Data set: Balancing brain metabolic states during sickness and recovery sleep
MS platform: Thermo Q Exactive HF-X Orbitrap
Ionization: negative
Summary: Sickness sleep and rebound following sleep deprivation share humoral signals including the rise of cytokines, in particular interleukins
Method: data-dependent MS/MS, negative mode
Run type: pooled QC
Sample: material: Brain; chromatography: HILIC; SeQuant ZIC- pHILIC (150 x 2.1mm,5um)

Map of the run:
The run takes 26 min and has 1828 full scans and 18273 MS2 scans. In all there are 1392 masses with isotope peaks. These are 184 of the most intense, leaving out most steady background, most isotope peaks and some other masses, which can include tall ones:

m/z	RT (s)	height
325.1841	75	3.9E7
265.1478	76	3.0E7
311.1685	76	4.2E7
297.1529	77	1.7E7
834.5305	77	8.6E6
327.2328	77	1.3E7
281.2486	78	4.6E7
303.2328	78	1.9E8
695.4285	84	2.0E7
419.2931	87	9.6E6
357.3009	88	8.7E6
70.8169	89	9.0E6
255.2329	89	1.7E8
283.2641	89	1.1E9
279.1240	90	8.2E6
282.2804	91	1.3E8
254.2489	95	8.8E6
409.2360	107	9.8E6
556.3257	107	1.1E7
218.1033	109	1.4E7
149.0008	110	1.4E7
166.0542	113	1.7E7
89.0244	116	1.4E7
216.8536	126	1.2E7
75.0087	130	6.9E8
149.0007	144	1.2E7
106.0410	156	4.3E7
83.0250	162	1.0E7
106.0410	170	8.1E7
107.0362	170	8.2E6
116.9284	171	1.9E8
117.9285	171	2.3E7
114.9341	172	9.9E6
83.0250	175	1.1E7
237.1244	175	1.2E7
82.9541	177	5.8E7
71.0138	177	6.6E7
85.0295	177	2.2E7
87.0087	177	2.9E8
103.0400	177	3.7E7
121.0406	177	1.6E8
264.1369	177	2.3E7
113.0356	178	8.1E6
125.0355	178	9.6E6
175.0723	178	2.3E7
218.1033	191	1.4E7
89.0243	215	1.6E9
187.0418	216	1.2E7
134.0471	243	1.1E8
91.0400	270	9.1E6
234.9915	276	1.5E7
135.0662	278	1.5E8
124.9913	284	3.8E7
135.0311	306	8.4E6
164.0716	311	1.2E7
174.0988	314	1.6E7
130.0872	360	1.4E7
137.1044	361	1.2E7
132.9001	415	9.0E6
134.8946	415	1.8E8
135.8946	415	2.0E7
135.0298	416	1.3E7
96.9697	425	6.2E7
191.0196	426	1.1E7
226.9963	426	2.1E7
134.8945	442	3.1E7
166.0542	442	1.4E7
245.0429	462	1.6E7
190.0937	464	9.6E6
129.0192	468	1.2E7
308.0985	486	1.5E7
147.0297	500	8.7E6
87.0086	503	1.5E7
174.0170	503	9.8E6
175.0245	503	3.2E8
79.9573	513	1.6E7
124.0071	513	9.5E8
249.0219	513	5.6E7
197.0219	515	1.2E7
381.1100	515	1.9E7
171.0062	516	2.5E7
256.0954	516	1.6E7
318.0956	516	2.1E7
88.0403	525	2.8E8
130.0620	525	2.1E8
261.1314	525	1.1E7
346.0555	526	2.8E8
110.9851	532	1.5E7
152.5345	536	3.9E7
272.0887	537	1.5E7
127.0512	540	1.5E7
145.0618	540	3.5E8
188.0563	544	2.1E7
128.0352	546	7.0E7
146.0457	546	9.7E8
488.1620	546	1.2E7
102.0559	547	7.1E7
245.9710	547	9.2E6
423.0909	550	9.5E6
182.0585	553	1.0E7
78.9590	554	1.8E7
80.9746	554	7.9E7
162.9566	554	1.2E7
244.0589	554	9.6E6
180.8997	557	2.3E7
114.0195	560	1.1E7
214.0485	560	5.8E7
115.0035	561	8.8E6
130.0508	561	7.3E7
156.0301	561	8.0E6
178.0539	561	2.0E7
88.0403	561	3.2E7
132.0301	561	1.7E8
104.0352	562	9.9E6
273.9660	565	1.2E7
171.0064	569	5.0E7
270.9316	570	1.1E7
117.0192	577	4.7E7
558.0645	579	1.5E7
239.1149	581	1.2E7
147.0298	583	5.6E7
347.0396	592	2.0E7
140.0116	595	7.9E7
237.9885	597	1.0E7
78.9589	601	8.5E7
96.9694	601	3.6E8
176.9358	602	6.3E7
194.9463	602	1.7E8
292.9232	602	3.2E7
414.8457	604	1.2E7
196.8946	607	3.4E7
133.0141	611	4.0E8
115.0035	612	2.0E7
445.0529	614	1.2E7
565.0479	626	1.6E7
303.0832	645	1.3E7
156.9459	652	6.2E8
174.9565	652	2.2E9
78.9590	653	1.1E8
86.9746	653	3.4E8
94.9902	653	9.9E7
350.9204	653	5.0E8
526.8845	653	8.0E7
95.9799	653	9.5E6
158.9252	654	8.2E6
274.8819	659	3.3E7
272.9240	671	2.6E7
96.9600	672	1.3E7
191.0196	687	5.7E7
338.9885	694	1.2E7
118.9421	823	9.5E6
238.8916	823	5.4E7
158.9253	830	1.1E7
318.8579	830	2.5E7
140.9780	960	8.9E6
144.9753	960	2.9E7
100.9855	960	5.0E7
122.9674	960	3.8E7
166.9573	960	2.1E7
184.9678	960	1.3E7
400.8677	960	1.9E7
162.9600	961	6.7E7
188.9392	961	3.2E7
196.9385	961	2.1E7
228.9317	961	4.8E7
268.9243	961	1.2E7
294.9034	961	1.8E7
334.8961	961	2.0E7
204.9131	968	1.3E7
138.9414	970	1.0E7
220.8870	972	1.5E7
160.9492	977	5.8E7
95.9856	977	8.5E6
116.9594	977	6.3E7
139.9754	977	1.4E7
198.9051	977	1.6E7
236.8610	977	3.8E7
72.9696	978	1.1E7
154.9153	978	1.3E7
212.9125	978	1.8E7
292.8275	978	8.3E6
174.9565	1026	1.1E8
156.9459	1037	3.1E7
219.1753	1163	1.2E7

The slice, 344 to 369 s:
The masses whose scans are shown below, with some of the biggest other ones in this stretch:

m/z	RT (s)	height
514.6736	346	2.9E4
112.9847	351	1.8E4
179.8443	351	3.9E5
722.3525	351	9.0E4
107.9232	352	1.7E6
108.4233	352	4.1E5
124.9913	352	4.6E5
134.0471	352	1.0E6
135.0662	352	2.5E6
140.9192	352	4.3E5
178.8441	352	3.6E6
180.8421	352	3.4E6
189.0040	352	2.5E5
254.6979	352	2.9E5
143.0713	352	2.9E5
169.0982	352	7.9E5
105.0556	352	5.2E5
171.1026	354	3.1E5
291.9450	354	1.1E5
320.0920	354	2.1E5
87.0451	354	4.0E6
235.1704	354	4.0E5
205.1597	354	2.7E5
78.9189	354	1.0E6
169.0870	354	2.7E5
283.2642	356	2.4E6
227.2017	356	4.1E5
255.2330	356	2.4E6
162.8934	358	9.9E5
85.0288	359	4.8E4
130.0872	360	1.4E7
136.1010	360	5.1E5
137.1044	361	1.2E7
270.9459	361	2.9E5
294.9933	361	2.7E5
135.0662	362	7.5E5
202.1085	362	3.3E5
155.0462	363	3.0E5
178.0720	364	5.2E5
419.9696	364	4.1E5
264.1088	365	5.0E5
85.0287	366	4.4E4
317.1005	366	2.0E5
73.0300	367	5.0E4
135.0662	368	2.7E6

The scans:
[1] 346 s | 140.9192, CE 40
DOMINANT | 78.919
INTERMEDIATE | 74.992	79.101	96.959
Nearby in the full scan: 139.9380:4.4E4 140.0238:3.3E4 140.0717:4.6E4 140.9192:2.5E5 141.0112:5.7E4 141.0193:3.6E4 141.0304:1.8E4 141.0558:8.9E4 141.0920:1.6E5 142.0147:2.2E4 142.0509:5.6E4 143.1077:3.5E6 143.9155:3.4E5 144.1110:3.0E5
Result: Ion formula probably CH2BrO3-. Estimated probability 0.79. The spectrum may be mixed.
Assigned peaks: 78.919 Br- (CH2O3 lost)
Candidates for CH3BrO3 [M-H]-, with the chance of each: bromomethanetriol, OC(O)(O)Br (37%); other (63%)

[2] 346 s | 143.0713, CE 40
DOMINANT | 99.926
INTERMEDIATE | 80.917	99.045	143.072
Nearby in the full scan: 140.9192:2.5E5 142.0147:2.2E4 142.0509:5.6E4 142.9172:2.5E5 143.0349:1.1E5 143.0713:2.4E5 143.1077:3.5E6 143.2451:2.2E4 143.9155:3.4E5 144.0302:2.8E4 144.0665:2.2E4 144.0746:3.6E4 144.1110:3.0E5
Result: Ion formula probably C7H11O3-. The spectrum may be mixed.

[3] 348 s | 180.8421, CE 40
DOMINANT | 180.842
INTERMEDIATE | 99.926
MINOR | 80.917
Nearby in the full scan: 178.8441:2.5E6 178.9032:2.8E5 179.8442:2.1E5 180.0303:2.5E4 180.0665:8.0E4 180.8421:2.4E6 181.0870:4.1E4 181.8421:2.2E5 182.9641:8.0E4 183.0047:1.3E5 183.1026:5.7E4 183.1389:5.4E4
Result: Likely inorganic or metal-containing ion. Estimated probability 0.80.

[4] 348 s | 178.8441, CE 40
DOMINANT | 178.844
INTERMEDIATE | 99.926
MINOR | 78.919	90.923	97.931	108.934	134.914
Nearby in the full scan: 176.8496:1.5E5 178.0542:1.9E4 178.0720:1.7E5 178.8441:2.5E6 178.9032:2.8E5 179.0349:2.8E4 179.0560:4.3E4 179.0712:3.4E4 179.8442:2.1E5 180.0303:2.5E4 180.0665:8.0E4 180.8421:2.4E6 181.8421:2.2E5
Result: Likely inorganic or metal-containing ion. Estimated probability 0.80.

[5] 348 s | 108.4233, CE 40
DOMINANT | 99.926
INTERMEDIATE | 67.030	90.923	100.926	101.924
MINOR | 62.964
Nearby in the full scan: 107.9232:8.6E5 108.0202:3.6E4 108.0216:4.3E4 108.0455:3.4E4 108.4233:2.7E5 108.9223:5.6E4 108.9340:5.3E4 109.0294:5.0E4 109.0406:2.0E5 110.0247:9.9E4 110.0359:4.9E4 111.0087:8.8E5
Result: Likely inorganic or metal-containing ion. Estimated probability 0.80.

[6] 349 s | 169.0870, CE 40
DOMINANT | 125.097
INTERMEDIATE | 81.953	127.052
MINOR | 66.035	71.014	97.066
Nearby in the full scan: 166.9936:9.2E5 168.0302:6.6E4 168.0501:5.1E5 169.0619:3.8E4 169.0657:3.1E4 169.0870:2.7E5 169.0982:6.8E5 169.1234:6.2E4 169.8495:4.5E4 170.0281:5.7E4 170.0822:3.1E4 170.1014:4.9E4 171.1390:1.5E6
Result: Likely formula C9H14O3 ([M-H]-, ion C9H13O3-). Estimated probability 0.95.
Assigned peaks: 71.014 C3H3O2- (C6H10O lost); 97.066 C6H9O- (C3H4O2 lost); 125.097 C8H13O- (CO2 lost)
Candidates for C9H14O3 [M-H]-, with the chance of each: CC(=O)C1CC(C(=O)O)C1(C)C (7%); 2,2-dimethyl-4-oxocyclohexane-1-carboxylic acid, CC1(C)CC(=O)CCC1C(=O)O (7%); 3,3-dimethyl-4-oxocyclohexane-1-carboxylic acid, CC1(C)CC(C(=O)O)CCC1=O (5%); 2,2-dimethyl-5-oxocyclohexane-1-carboxylic acid, CC1(C)CCC(=O)CC1C(=O)O (4%); 1-methyl-2-oxabicyclo[2.2.2]octane-3-carboxylic acid, CC12CCC(CC1)C(C(=O)O)O2 (3%); other (74%)

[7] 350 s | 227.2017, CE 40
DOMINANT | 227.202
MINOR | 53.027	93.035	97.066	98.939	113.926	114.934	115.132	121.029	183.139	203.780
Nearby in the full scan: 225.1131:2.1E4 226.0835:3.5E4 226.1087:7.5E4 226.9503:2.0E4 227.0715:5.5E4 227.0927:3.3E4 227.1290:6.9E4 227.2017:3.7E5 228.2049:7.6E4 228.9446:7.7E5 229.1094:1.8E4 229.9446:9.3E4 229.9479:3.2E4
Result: Likely formula C14H28O2 ([M-H]-, ion C14H27O2-).

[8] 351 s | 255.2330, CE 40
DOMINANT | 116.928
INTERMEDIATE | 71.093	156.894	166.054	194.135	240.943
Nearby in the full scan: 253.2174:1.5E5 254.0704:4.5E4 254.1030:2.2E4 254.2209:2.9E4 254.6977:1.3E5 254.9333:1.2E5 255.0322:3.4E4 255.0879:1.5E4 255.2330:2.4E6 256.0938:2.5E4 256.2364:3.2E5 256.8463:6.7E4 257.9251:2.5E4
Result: Likely formula C16H32O2 ([M-H]-, ion C16H31O2-). Some main peaks are unassigned, so the spectrum may be mixed.

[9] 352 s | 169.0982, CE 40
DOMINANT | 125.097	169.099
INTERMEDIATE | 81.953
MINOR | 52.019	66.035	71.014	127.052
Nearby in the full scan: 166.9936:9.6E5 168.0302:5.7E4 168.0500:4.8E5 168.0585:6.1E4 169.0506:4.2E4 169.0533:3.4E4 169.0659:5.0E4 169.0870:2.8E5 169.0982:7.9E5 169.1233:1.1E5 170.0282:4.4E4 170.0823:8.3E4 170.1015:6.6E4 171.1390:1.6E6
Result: Ion formula C8H13N2O2-; adduct and structure open.

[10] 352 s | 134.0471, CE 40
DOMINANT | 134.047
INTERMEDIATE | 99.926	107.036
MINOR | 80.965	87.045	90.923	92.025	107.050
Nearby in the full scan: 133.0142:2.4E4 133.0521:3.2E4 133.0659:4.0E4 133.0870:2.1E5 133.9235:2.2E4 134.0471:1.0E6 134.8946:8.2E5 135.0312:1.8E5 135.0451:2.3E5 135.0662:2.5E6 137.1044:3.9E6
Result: Mass differences fit HCN to 107.036.

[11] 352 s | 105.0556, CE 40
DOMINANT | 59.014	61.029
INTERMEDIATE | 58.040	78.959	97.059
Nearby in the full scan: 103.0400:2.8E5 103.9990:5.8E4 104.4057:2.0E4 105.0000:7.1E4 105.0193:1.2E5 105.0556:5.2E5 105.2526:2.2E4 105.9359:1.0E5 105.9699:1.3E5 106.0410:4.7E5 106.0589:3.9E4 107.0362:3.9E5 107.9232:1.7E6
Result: [M-H]- of C4H10O3; a weak lead is Diethylene glycol, OCCOCCO or something close to it. Estimated probability 0.51. Likely class: Organooxygen compounds.
Assigned peaks: 59.014 C2H3O2- (C2H6O lost); 61.029 C2H5O2- (C2H4O lost)
Candidates for C4H10O3 [M-H]-, with the chance of each: Diethylene glycol, OCCOCCO (49%); other (51%)

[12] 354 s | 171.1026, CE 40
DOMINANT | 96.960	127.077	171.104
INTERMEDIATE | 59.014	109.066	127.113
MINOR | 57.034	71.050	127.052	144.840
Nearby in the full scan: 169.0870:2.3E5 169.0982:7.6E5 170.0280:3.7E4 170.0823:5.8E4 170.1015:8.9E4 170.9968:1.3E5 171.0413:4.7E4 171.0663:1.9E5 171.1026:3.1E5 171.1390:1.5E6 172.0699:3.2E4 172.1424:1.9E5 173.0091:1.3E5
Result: Ion formula probably C9H15O3-. Estimated probability 0.90. The spectrum may be mixed.
Assigned peaks: 57.034 C3H5O-; 59.014 C2H3O2-; 71.050 C4H7O-; 109.066 C7H9O- (C2H6O2 lost); 127.077 C7H11O2- (C2H4O lost); 127.113 C8H15O- (CO2 lost); 171.104 C9H15O3- (precursor)

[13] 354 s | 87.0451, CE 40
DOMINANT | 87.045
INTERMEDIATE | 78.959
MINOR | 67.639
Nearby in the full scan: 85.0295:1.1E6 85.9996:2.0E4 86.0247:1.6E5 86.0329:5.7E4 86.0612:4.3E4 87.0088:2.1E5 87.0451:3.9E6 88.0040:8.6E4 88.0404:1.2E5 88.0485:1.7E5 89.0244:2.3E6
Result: Ion formula C4H7O2-; adduct and structure open. This ion alone may not settle the call.

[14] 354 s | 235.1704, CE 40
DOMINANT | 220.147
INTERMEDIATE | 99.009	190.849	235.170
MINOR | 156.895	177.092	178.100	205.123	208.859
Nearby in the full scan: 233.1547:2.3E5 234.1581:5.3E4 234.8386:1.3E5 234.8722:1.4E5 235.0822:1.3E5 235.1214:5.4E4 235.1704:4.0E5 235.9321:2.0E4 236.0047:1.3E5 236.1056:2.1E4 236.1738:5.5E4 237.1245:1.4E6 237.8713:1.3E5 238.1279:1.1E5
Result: Likely formula C15H24O2 ([M-H]-, ion C15H23O2-). A better scan would help confirm this. Estimated probability 0.93. The spectrum may be mixed.
Assigned peaks: 177.092 C11H13O2- (C4H10 lost); 205.123 C13H17O2- (C2H6 lost); 220.147 C14H20O2-•; 235.170 C15H23O2- (precursor)
Candidates for C15H24O2 [M-H]-, with the chance of each: 2,6-di-tert-butyl-4-methoxyphenol, COc1cc(C(C)(C)C)c(O)c(C(C)(C)C)c1 (35%); 2,5-Di-tert-butyl-4-methoxyphenol, COc1cc(C(C)(C)C)c(O)cc1C(C)(C)C (26%); 3,5-ditert-butyl-4-methoxyphenol, COc1c(C(C)(C)C)cc(O)cc1C(C)(C)C (4%); 2,3-ditert-butyl-4-methoxyphenol, COc1ccc(O)c(C(C)(C)C)c1C(C)(C)C (4%); other (31%)

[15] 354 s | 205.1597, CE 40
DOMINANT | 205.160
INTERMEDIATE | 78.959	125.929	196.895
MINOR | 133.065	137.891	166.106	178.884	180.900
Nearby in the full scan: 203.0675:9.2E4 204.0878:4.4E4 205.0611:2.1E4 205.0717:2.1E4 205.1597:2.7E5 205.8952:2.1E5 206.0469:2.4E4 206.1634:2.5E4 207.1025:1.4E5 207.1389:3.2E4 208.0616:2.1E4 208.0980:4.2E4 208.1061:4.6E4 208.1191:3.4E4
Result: Ion formula probably C14H21O-. This spectrum alone may not be enough to confirm it.

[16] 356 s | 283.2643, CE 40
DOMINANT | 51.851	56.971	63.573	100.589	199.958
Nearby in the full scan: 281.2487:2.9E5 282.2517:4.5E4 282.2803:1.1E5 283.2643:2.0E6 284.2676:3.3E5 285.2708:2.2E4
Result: Ion formula C18H35O2-; adduct and structure open. A better scan would help confirm this. Some main peaks are unassigned, so the spectrum may be mixed.

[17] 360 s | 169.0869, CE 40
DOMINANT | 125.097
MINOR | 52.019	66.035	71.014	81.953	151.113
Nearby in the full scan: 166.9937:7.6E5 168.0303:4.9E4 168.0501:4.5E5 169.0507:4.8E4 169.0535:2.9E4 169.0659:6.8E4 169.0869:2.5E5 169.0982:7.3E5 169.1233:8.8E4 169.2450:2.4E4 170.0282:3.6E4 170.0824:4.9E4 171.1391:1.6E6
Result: Likely formula C9H14O3 ([M-H]-, ion C9H13O3-). Estimated probability 0.96.
Assigned peaks: 71.014 C3H3O2- (C6H10O lost); 125.097 C8H13O- (CO2 lost)
Candidates for C9H14O3 [M-H]-, with the chance of each: CC(=O)C1CC(C(=O)O)C1(C)C (7%); 2,2-dimethyl-4-oxocyclohexane-1-carboxylic acid, CC1(C)CC(=O)CCC1C(=O)O (7%); 3,3-dimethyl-4-oxocyclohexane-1-carboxylic acid, CC1(C)CC(C(=O)O)CCC1=O (5%); 2,2-dimethyl-5-oxocyclohexane-1-carboxylic acid, CC1(C)CCC(=O)CC1C(=O)O (4%); 1-methyl-2-oxabicyclo[2.2.2]octane-3-carboxylic acid, CC12CCC(CC1)C(C(=O)O)O2 (3%); other (74%)

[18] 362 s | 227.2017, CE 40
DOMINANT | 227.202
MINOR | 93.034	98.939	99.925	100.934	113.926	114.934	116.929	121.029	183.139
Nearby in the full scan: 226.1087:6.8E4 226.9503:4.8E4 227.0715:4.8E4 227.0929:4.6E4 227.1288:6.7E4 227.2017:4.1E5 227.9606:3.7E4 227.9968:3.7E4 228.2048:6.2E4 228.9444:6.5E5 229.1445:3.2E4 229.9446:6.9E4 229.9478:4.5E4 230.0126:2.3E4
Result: Likely formula C14H28O2 ([M-H]-, ion C14H27O2-).

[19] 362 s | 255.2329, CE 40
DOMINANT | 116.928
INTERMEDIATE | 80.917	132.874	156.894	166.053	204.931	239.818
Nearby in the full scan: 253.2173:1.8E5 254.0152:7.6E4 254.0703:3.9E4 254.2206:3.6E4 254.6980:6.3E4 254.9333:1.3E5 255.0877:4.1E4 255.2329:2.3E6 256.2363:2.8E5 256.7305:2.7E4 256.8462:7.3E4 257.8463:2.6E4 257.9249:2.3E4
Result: Likely formula C16H32O2 ([M-H]-, ion C16H31O2-). Some main peaks are unassigned, so the spectrum may be mixed.

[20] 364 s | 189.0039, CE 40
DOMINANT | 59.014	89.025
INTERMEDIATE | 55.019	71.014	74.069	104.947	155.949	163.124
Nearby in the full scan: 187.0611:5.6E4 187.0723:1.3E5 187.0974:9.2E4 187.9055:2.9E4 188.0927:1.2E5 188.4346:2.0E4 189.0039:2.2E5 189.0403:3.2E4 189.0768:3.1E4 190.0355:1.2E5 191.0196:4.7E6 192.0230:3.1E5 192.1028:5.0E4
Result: Likely formula C6H6O7 ([M-H]-, ion C6H5O7-). Estimated probability 0.86.
Assigned peaks: 55.019 C3H3O-; 59.014 C2H3O2-; 71.014 C3H3O2-; 89.025 C3H5O3- (C3O4 lost)

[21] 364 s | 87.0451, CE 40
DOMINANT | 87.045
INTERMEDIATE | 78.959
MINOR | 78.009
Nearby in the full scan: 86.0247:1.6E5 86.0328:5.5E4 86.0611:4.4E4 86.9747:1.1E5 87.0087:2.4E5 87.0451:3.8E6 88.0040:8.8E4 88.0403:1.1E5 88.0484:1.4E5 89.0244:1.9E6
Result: Ion formula C4H7O2-; adduct and structure open. This ion alone may not settle the call.

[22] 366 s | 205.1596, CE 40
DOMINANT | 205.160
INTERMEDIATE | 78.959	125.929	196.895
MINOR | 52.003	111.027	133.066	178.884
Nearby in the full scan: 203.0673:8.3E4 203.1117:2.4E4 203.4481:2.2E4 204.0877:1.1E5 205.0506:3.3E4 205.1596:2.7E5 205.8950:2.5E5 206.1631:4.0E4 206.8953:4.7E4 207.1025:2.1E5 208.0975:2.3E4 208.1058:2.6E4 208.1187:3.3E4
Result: Ion formula probably C14H21O-. This spectrum alone may not be enough to confirm it.

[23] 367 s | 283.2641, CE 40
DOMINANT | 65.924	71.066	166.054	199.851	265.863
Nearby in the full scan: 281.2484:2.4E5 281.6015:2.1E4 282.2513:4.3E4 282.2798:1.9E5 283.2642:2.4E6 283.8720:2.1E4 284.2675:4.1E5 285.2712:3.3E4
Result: Ion formula C18H35O2-; adduct and structure open. Some main peaks are unassigned, so the spectrum may be mixed.

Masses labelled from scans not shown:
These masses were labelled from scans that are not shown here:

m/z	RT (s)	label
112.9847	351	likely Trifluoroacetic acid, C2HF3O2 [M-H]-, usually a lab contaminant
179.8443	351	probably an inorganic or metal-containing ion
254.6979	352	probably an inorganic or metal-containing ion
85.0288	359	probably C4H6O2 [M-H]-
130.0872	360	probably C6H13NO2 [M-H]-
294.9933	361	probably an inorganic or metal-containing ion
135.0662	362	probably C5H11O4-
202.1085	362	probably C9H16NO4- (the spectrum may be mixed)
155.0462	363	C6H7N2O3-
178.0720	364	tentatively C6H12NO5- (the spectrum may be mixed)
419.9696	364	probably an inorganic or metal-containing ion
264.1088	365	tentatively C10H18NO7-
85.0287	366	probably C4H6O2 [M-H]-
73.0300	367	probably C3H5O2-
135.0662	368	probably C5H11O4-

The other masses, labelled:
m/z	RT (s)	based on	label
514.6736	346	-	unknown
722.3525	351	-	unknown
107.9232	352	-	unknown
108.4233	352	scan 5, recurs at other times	probably an inorganic or metal-containing ion (perhaps background, or a peak's tail)
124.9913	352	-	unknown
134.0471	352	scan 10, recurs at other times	unknown (perhaps background, or a peak's tail)
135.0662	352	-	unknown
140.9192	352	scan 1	tentatively CH2BrO3- (the spectrum may be mixed)
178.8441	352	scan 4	probably an inorganic or metal-containing ion
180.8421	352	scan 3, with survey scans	probably an isotope peak of 178.8441
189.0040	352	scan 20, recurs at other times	probably C6H6O7 [M-H]- (perhaps background, or a peak's tail)
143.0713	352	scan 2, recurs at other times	tentatively C7H11O3- (the spectrum may be mixed) (perhaps background, or a peak's tail)
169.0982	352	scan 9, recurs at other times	probably C8H13N2O2- (perhaps background, or a peak's tail)
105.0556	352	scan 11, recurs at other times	tentatively Diethylene glycol or an isomer, C4H10O3 [M-H]-, usually a lab contaminant (perhaps background, or a peak's tail)
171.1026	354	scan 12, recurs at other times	tentatively C9H15O3- (the spectrum may be mixed) (perhaps background, or a peak's tail)
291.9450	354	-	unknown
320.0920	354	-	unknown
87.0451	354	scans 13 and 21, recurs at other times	probably C4H7O2- (perhaps background, or a peak's tail)
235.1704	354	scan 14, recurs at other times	probably C15H24O2 [M-H]- (the spectrum may be mixed) (perhaps background, or a peak's tail)
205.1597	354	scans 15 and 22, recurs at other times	tentatively C14H21O- (perhaps background, or a peak's tail)
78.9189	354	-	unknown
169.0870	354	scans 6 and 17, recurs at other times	probably C9H14O3 [M-H]- (perhaps background, or a peak's tail)
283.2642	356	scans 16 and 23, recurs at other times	probably C18H35O2- (the spectrum may be mixed) (perhaps background, or a peak's tail)
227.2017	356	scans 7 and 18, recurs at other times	probably C14H28O2 [M-H]- (perhaps background, or a peak's tail)
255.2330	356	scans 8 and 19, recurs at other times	probably C16H32O2 [M-H]- (the spectrum may be mixed) (perhaps background, or a peak's tail)
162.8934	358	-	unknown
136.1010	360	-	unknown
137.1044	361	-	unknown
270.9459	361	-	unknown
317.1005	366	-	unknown